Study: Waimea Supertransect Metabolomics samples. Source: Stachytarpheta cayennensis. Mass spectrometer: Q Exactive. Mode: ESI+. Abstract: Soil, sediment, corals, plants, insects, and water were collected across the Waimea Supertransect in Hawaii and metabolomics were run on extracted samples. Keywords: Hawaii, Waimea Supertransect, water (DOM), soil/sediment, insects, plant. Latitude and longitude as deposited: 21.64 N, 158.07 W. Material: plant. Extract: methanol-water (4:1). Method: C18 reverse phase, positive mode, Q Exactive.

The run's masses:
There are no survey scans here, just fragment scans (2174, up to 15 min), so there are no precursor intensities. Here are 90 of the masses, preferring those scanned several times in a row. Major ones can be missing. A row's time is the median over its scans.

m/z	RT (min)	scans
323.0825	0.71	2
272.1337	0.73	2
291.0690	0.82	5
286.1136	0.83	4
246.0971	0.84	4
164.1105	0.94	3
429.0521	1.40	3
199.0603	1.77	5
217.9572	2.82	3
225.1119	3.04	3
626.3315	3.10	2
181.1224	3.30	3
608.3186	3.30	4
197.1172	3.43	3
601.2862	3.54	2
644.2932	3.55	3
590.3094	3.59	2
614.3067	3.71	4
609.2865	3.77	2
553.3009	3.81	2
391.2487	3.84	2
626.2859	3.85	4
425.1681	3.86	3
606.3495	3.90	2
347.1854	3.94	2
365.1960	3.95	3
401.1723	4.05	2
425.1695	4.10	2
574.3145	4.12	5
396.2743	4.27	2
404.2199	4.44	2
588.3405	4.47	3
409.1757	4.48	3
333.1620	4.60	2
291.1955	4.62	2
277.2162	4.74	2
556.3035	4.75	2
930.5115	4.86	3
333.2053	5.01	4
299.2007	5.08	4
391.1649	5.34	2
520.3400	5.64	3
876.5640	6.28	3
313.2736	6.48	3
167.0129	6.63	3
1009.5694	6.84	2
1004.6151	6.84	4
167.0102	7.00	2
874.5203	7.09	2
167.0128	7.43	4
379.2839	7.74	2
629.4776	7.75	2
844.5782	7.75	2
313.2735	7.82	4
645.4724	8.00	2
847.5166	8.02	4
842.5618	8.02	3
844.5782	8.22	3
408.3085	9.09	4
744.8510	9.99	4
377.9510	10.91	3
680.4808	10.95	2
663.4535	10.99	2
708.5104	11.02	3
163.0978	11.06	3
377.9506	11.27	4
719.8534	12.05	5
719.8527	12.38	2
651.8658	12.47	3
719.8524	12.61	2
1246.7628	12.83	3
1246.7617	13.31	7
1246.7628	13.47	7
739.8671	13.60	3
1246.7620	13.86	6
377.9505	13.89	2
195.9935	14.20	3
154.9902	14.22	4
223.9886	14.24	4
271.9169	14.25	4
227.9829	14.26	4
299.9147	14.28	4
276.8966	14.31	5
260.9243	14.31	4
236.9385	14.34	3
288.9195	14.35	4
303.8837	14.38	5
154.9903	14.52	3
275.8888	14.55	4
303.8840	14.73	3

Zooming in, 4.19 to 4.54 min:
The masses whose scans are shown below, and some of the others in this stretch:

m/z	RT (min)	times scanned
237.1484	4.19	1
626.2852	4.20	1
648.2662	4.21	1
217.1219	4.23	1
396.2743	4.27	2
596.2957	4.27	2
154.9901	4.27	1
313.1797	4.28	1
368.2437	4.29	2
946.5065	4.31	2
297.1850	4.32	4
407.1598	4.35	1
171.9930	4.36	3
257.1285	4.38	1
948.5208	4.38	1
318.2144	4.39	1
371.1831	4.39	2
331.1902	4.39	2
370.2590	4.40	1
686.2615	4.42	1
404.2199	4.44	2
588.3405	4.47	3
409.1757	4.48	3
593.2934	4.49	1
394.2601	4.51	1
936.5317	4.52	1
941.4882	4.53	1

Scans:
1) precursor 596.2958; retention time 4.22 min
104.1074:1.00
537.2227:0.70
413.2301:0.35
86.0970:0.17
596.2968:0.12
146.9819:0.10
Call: Ion C28H48NNaO9P+, likely [M+Na]+ of C28H48NO9P; structure open. Estimated probability 0.99.
Fragment ions: m/z 86.0970 C5H12N+; m/z 104.1074 C5H14NO+; m/z 146.9819 C2H5NaO4P+; m/z 537.2227 C25H39NaO9P+ (loss of C3H9N); m/z 596.2968 C28H48NNaO9P+ (precursor)

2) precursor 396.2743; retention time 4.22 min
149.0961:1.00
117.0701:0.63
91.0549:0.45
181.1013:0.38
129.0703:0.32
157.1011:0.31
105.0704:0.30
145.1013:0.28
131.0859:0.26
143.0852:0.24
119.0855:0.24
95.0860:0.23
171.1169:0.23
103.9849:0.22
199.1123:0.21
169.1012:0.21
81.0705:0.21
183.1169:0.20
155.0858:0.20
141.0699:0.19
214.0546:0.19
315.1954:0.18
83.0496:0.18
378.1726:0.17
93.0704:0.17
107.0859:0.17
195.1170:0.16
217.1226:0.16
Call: Ion C22H38NO5+, likely [M+NH4]+ of C22H34O5; structure open. Estimated probability 0.85.
Fragment ions: m/z 81.0705 C6H9+; m/z 83.0496 C5H7O+; m/z 91.0549 C7H7+; m/z 93.0704 C7H9+; m/z 95.0860 C7H11+; m/z 105.0704 C8H9+; m/z 107.0859 C8H11+; m/z 117.0701 C9H9+; m/z 119.0855 C9H11+; m/z 129.0703 C10H9+; m/z 131.0859 C10H11+; m/z 141.0699 C11H9+; m/z 143.0852 C11H11+; m/z 145.1013 C11H13+; m/z 149.0961 C10H13O+; m/z 155.0858 C12H11+; m/z 157.1011 C12H13+; m/z 169.1012 C13H13+; m/z 171.1169 C13H15+; m/z 181.1013 C14H13+; m/z 183.1169 C14H15+; m/z 195.1170 C15H15+; m/z 199.1123 C14H15O+; m/z 217.1226 C14H17O2+; m/z 315.1954 C20H27O3+

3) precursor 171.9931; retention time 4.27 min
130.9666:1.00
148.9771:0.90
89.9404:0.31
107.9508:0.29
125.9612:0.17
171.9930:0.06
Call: Reads as inorganic or metal-containing ion. Estimated probability 0.80.

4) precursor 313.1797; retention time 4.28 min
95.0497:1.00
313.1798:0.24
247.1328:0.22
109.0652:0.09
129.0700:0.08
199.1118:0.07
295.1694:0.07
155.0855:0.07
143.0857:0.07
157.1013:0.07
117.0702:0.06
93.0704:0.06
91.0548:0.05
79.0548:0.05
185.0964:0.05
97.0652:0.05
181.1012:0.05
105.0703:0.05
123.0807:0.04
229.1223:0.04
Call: Composition C20H25O3+; not identified further. Estimated probability 1.00.
Fragment ions: m/z 79.0548 C6H7+; m/z 91.0548 C7H7+; m/z 93.0704 C7H9+; m/z 95.0497 C6H7O+; m/z 97.0652 C6H9O+; m/z 105.0703 C8H9+; m/z 109.0652 C7H9O+; m/z 117.0702 C9H9+; m/z 123.0807 C8H11O+; m/z 129.0700 C10H9+; m/z 143.0857 C11H11+; m/z 155.0855 C12H11+; m/z 157.1013 C12H13+; m/z 181.1012 C14H13+; m/z 185.0964 C13H13O+; m/z 199.1118 C14H15O+; m/z 229.1223 C15H17O2+ (loss of C5H8O); m/z 247.1328 C15H19O3+ (loss of C5H6); m/z 295.1694 C20H23O2+ (loss of H2O); m/z 313.1798 C20H25O3+ (precursor)

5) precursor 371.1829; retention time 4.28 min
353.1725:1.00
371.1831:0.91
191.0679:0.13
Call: Ion formula probably C20H28NaO5+. Estimated probability 0.77.
Fragment ions: m/z 191.0679 C9H12NaO3+; m/z 353.1725 C20H26NaO4+ (loss of H2O); m/z 371.1831 C20H28NaO5+ (precursor)

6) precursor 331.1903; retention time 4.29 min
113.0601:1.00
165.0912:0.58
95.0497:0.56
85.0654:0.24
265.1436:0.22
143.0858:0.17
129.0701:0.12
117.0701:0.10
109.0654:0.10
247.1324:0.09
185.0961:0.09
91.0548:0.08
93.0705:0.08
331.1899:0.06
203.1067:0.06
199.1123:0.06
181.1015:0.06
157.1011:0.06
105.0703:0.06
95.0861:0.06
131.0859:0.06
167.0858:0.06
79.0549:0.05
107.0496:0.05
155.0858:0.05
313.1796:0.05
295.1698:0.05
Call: Composition C20H27O4+; not identified further. Estimated probability 1.00.
Fragment ions: m/z 79.0549 C6H7+; m/z 85.0654 C5H9O+; m/z 91.0548 C7H7+; m/z 93.0705 C7H9+; m/z 95.0497 C6H7O+; m/z 95.0861 C7H11+; m/z 105.0703 C8H9+; m/z 107.0496 C7H7O+; m/z 109.0654 C7H9O+; m/z 113.0601 C6H9O2+; m/z 117.0701 C9H9+; m/z 129.0701 C10H9+; m/z 131.0859 C10H11+; m/z 143.0858 C11H11+; m/z 155.0858 C12H11+; m/z 157.1011 C12H13+; m/z 165.0912 C10H13O2+; m/z 167.0858 C13H11+; m/z 181.1015 C14H13+; m/z 185.0961 C13H13O+; m/z 199.1123 C14H15O+; m/z 203.1067 C13H15O2+; m/z 265.1436 C15H21O4+ (loss of C5H6); m/z 295.1698 C20H23O2+ (loss of 2 H2O); m/z 331.1899 C20H27O4+ (precursor)

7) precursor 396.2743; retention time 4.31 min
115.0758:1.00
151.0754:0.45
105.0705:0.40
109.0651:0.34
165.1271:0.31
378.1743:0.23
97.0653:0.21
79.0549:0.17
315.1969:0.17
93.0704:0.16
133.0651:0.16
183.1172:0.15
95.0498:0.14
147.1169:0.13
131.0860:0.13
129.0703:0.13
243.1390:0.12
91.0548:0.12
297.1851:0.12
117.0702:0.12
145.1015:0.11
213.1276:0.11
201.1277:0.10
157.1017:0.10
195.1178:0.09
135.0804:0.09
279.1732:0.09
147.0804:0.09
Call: Ion formula probably C22H38NO5+. Estimated probability 0.80.
Fragment ions: m/z 79.0549 C6H7+; m/z 91.0548 C7H7+; m/z 93.0704 C7H9+; m/z 95.0498 C6H7O+; m/z 97.0653 C6H9O+; m/z 105.0705 C8H9+; m/z 109.0651 C7H9O+; m/z 115.0758 C6H11O2+; m/z 117.0702 C9H9+; m/z 129.0703 C10H9+; m/z 131.0860 C10H11+; m/z 133.0651 C9H9O+; m/z 135.0804 C9H11O+; m/z 145.1015 C11H13+; m/z 147.0804 C10H11O+; m/z 147.1169 C11H15+; m/z 151.0754 C9H11O2+; m/z 157.1017 C12H13+; m/z 165.1271 C11H17O+; m/z 183.1172 C14H15+; m/z 195.1178 C15H15+; m/z 201.1277 C14H17O+; m/z 213.1276 C15H17O+; m/z 297.1851 C20H25O2+; m/z 315.1969 C20H27O3+
Structure candidates, most likely first: 7% Prostaglandin H2-ethanolamine, CCCCCC(O)C=CC1C2CC(OO2)C1CC=CCCCC(=O)NCCO as [M+H]+; 4% C=C(C)C1CC(O)C(C)=CCCC2(C)OC2CCC(COC(C)=O)=CC1O as [M+NH4]+; 89% none of these

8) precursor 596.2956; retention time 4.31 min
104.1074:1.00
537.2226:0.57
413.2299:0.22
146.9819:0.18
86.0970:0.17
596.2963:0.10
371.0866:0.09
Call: Ion C28H48NNaO9P+, likely [M+Na]+ of C28H48NO9P; structure open. Estimated probability 0.97. Class: Glycerophospholipids.
Fragment ions: m/z 86.0970 C5H12N+; m/z 104.1074 C5H14NO+; m/z 146.9819 C2H5NaO4P+; m/z 371.0866 C14H21NaO8P+; m/z 537.2226 C25H39NaO9P+ (loss of C3H9N); m/z 596.2963 C28H48NNaO9P+ (precursor)

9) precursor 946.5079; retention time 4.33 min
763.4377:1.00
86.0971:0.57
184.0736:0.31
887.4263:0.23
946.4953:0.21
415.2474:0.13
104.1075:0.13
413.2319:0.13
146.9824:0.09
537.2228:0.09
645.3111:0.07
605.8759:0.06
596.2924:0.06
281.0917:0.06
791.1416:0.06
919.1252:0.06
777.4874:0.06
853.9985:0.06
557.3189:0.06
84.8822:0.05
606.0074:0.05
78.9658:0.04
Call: Small ions: 104.1075 C5H14NO+, 86.0971 C5H12N+. Formula: undetermined. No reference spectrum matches.

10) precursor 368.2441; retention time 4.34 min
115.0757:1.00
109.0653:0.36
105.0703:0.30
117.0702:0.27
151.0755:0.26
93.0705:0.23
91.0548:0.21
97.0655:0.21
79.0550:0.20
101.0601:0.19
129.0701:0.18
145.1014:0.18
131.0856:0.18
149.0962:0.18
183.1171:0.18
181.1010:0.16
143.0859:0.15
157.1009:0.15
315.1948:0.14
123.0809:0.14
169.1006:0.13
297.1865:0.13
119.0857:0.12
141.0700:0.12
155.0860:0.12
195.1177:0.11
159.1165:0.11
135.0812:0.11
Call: Ranked ion formulas (unconfirmed): C20H34NO5+ 0.63. Under C20H34NO5+: fragment formulas: 297.1865 C20H25O2+, 195.1177 C15H15+, 183.1171 C14H15+, 181.1010 C14H13+, 159.1165 C12H15+, 157.1009 C12H13+, 155.0860 C12H11+, 151.0755 C9H11O2+, 149.0962 C10H13O+, 145.1014 C11H13+, 143.0859 C11H11+, 141.0700 C11H9+, 135.0812 C9H11O+, 131.0856 C10H11+, 129.0701 C10H9+, 123.0809 C8H11O+, 119.0857 C9H11+, 117.0702 C9H9+, 115.0757 C6H11O2+, 109.0653 C7H9O+, 105.0703 C8H9+, 101.0601 C5H9O2+, 97.0655 C6H9O+, 93.0705 C7H9+, 91.0548 C7H7+, 79.0550 C6H7+. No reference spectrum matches. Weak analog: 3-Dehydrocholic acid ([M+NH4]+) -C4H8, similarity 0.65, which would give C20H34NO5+.

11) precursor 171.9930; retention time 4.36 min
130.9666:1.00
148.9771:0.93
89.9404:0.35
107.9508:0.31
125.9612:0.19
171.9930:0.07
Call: Reads as inorganic or metal-containing ion. Estimated probability 0.80.

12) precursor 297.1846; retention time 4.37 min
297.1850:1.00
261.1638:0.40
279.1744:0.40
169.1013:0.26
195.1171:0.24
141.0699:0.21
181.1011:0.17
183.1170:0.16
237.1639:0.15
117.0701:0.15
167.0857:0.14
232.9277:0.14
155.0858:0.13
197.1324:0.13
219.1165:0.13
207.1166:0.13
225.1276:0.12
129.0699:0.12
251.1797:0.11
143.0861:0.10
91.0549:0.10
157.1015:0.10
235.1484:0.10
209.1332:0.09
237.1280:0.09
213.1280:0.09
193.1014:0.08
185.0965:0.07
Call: Composition C20H25O2+; not identified further. Estimated probability 1.00.
Fragment ions: m/z 91.0549 C7H7+; m/z 117.0701 C9H9+; m/z 129.0699 C10H9+; m/z 141.0699 C11H9+; m/z 143.0861 C11H11+; m/z 155.0858 C12H11+; m/z 157.1015 C12H13+; m/z 167.0857 C13H11+; m/z 169.1013 C13H13+; m/z 181.1011 C14H13+; m/z 183.1170 C14H15+; m/z 185.0965 C13H13O+; m/z 193.1014 C15H13+; m/z 195.1171 C15H15+; m/z 197.1324 C15H17+; m/z 207.1166 C16H15+ (loss of C4H10O2); m/z 209.1332 C16H17+ (loss of C4H8O2); m/z 213.1280 C15H17O+ (loss of C5H8O); m/z 225.1276 C16H17O+ (loss of C4H8O); m/z 235.1484 C18H19+ (loss of C2H6O2); m/z 237.1280 C17H17O+ (loss of C3H8O); m/z 237.1639 C18H21+ (loss of C2H4O2); m/z 251.1797 C19H23+ (loss of CH2O2); m/z 261.1638 C20H21+ (loss of 2 H2O); m/z 279.1744 C20H23O+ (loss of H2O); m/z 297.1850 C20H25O2+ (precursor)

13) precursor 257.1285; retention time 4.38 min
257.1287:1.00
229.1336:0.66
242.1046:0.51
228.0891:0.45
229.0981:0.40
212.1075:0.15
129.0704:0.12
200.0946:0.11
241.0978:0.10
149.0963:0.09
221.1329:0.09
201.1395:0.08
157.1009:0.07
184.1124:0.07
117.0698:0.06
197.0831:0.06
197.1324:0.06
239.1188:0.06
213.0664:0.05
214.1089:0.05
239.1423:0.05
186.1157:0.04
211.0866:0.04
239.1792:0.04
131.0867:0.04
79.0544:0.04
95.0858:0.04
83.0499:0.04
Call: Composition C15H17N2O2+; not identified further. Estimated probability 1.00.
Fragment ions: m/z 79.0544 C6H7+; m/z 83.0499 C5H7O+; m/z 95.0858 C7H11+; m/z 117.0698 C9H9+; m/z 129.0704 C10H9+; m/z 131.0867 C10H11+; m/z 149.0963 C10H13O+; m/z 157.1009 C12H13+; m/z 184.1124 C13H14N+ (loss of C2H3NO2); m/z 200.0946 C12H12N2O+•; m/z 201.1395 C13H17N2+ (loss of C2O2); m/z 211.0866 C13H11N2O+ (loss of C2H6O); m/z 212.1075 C14H14NO+ (loss of CH3NO); m/z 213.0664 C12H9N2O2+ (loss of C3H8); m/z 229.0981 C13H13N2O2+ (loss of C2H4); m/z 229.1336 C14H17N2O+ (loss of CO); m/z 239.1188 C15H15N2O+ (loss of H2O); m/z 241.0978 C14H13N2O2+ (loss of CH4); m/z 257.1287 C15H17N2O2+ (precursor)

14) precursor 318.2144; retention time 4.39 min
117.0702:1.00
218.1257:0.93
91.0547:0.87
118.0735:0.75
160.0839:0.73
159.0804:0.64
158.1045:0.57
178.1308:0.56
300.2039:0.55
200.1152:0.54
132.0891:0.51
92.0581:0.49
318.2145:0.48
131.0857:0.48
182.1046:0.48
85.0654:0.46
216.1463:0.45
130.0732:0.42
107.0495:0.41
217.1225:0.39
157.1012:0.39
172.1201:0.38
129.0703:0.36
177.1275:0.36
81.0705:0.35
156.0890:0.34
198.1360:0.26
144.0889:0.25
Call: Ion formula probably C20H29O3+. What was isolated is the M+1 isotope of that ion.

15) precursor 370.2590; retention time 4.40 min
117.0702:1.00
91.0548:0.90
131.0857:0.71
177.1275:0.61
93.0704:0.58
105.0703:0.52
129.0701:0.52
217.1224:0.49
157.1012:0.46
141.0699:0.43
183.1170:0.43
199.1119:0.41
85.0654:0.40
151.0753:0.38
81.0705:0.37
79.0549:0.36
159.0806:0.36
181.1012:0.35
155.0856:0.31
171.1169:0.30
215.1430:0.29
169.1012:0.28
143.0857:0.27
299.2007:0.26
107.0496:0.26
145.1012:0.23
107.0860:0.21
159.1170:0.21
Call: Ion C20H36NO5+, likely [M+NH4]+ of C20H32O5; structure open. Estimated probability 0.94.
Fragment ions: m/z 79.0549 C6H7+; m/z 81.0705 C6H9+; m/z 85.0654 C5H9O+; m/z 91.0548 C7H7+; m/z 93.0704 C7H9+; m/z 105.0703 C8H9+; m/z 107.0496 C7H7O+; m/z 107.0860 C8H11+; m/z 117.0702 C9H9+; m/z 129.0701 C10H9+; m/z 131.0857 C10H11+; m/z 141.0699 C11H9+; m/z 143.0857 C11H11+; m/z 145.1012 C11H13+; m/z 151.0753 C9H11O2+; m/z 155.0856 C12H11+; m/z 157.1012 C12H13+; m/z 159.0806 C11H11O+; m/z 159.1170 C12H15+; m/z 169.1012 C13H13+; m/z 171.1169 C13H15+; m/z 177.1275 C12H17O+; m/z 181.1012 C14H13+; m/z 183.1170 C14H15+; m/z 199.1119 C14H15O+; m/z 299.2007 C20H27O2+

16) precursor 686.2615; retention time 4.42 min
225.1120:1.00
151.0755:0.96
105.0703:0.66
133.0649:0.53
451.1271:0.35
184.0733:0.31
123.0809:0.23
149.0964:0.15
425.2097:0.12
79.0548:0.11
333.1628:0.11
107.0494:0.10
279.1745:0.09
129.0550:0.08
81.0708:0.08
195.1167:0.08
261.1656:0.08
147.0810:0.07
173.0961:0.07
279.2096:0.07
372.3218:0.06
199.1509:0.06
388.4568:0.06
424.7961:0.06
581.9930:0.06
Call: Small ions: 149.0964 C10H13O+, 129.0550 C6H9O3+, 123.0809 C8H11O+, 107.0494 C7H7O+, 105.0703 C8H9+, 81.0708 C6H9+, 79.0548 C6H7+. Formula: undetermined. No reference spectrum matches.

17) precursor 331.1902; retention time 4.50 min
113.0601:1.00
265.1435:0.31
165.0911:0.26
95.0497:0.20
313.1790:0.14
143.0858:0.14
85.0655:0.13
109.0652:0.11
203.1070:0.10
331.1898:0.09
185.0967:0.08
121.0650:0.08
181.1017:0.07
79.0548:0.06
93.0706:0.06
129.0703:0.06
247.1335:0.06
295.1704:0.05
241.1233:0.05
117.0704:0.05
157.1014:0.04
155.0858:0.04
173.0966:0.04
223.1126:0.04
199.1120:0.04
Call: Composition C20H27O4+; not identified further. Estimated probability 1.00.
Fragment ions: m/z 79.0548 C6H7+; m/z 85.0655 C5H9O+; m/z 93.0706 C7H9+; m/z 95.0497 C6H7O+; m/z 109.0652 C7H9O+; m/z 113.0601 C6H9O2+; m/z 117.0704 C9H9+; m/z 121.0650 C8H9O+; m/z 129.0703 C10H9+; m/z 143.0858 C11H11+; m/z 155.0858 C12H11+; m/z 157.1014 C12H13+; m/z 165.0911 C10H13O2+; m/z 173.0966 C12H13O+; m/z 181.1017 C14H13+; m/z 185.0967 C13H13O+; m/z 199.1120 C14H15O+; m/z 203.1070 C13H15O2+; m/z 241.1233 C16H17O2+ (loss of C4H10O2); m/z 247.1335 C15H19O3+ (loss of C5H8O); m/z 265.1435 C15H21O4+ (loss of C5H6); m/z 295.1704 C20H23O2+ (loss of 2 H2O); m/z 331.1898 C20H27O4+ (precursor)

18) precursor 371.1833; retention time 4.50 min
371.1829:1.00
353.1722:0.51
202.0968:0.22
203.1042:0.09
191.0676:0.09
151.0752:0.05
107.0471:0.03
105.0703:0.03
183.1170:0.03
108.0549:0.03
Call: Ion C20H28NaO5+, likely [M+Na]+ of C20H28O5; structure open. Estimated probability 0.97.
Fragment ions: m/z 105.0703 C8H9+; m/z 107.0471 C5H8NaO+; m/z 151.0752 C9H11O2+; m/z 183.1170 C14H15+; m/z 191.0676 C9H12NaO3+; m/z 202.0968 C11H15NaO2+•; m/z 203.1042 C11H16NaO2+; m/z 353.1722 C20H26NaO4+ (loss of H2O); m/z 371.1829 C20H28NaO5+ (precursor)

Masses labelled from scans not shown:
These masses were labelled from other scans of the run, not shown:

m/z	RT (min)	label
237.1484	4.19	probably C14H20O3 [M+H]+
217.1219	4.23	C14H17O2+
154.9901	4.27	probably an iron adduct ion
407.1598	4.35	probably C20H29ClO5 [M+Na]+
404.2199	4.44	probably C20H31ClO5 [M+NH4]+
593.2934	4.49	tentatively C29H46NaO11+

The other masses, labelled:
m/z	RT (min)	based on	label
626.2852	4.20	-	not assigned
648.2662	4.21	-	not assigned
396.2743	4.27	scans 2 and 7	probably C22H34O5 [M+NH4]+
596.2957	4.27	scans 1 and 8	probably C28H48NO9P [M+Na]+
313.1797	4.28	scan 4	C20H25O3+
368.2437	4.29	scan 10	not assigned
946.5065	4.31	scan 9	not assigned
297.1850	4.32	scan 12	C20H25O2+
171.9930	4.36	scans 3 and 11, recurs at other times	probably an inorganic or metal-containing ion (perhaps background, or a peak's tail)
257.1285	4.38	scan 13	C15H17N2O2+
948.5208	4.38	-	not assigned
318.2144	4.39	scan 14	perhaps an isotope peak of C20H29O3+
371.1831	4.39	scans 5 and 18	probably C20H28O5 [M+Na]+
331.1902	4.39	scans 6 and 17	C20H27O4+
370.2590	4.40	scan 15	probably C20H32O5 [M+NH4]+
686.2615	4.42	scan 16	not assigned
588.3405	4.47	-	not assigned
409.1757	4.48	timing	probably [M+Na]+ of the molecule that gives 404.2199 (C20H31ClO5)
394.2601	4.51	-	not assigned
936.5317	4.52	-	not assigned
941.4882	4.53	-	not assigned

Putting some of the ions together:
- At 4.44 min, 2 masses probably come from one molecule, C20H31ClO5: 404.2199 [M+NH4]+ and 409.1757 [M+Na]+.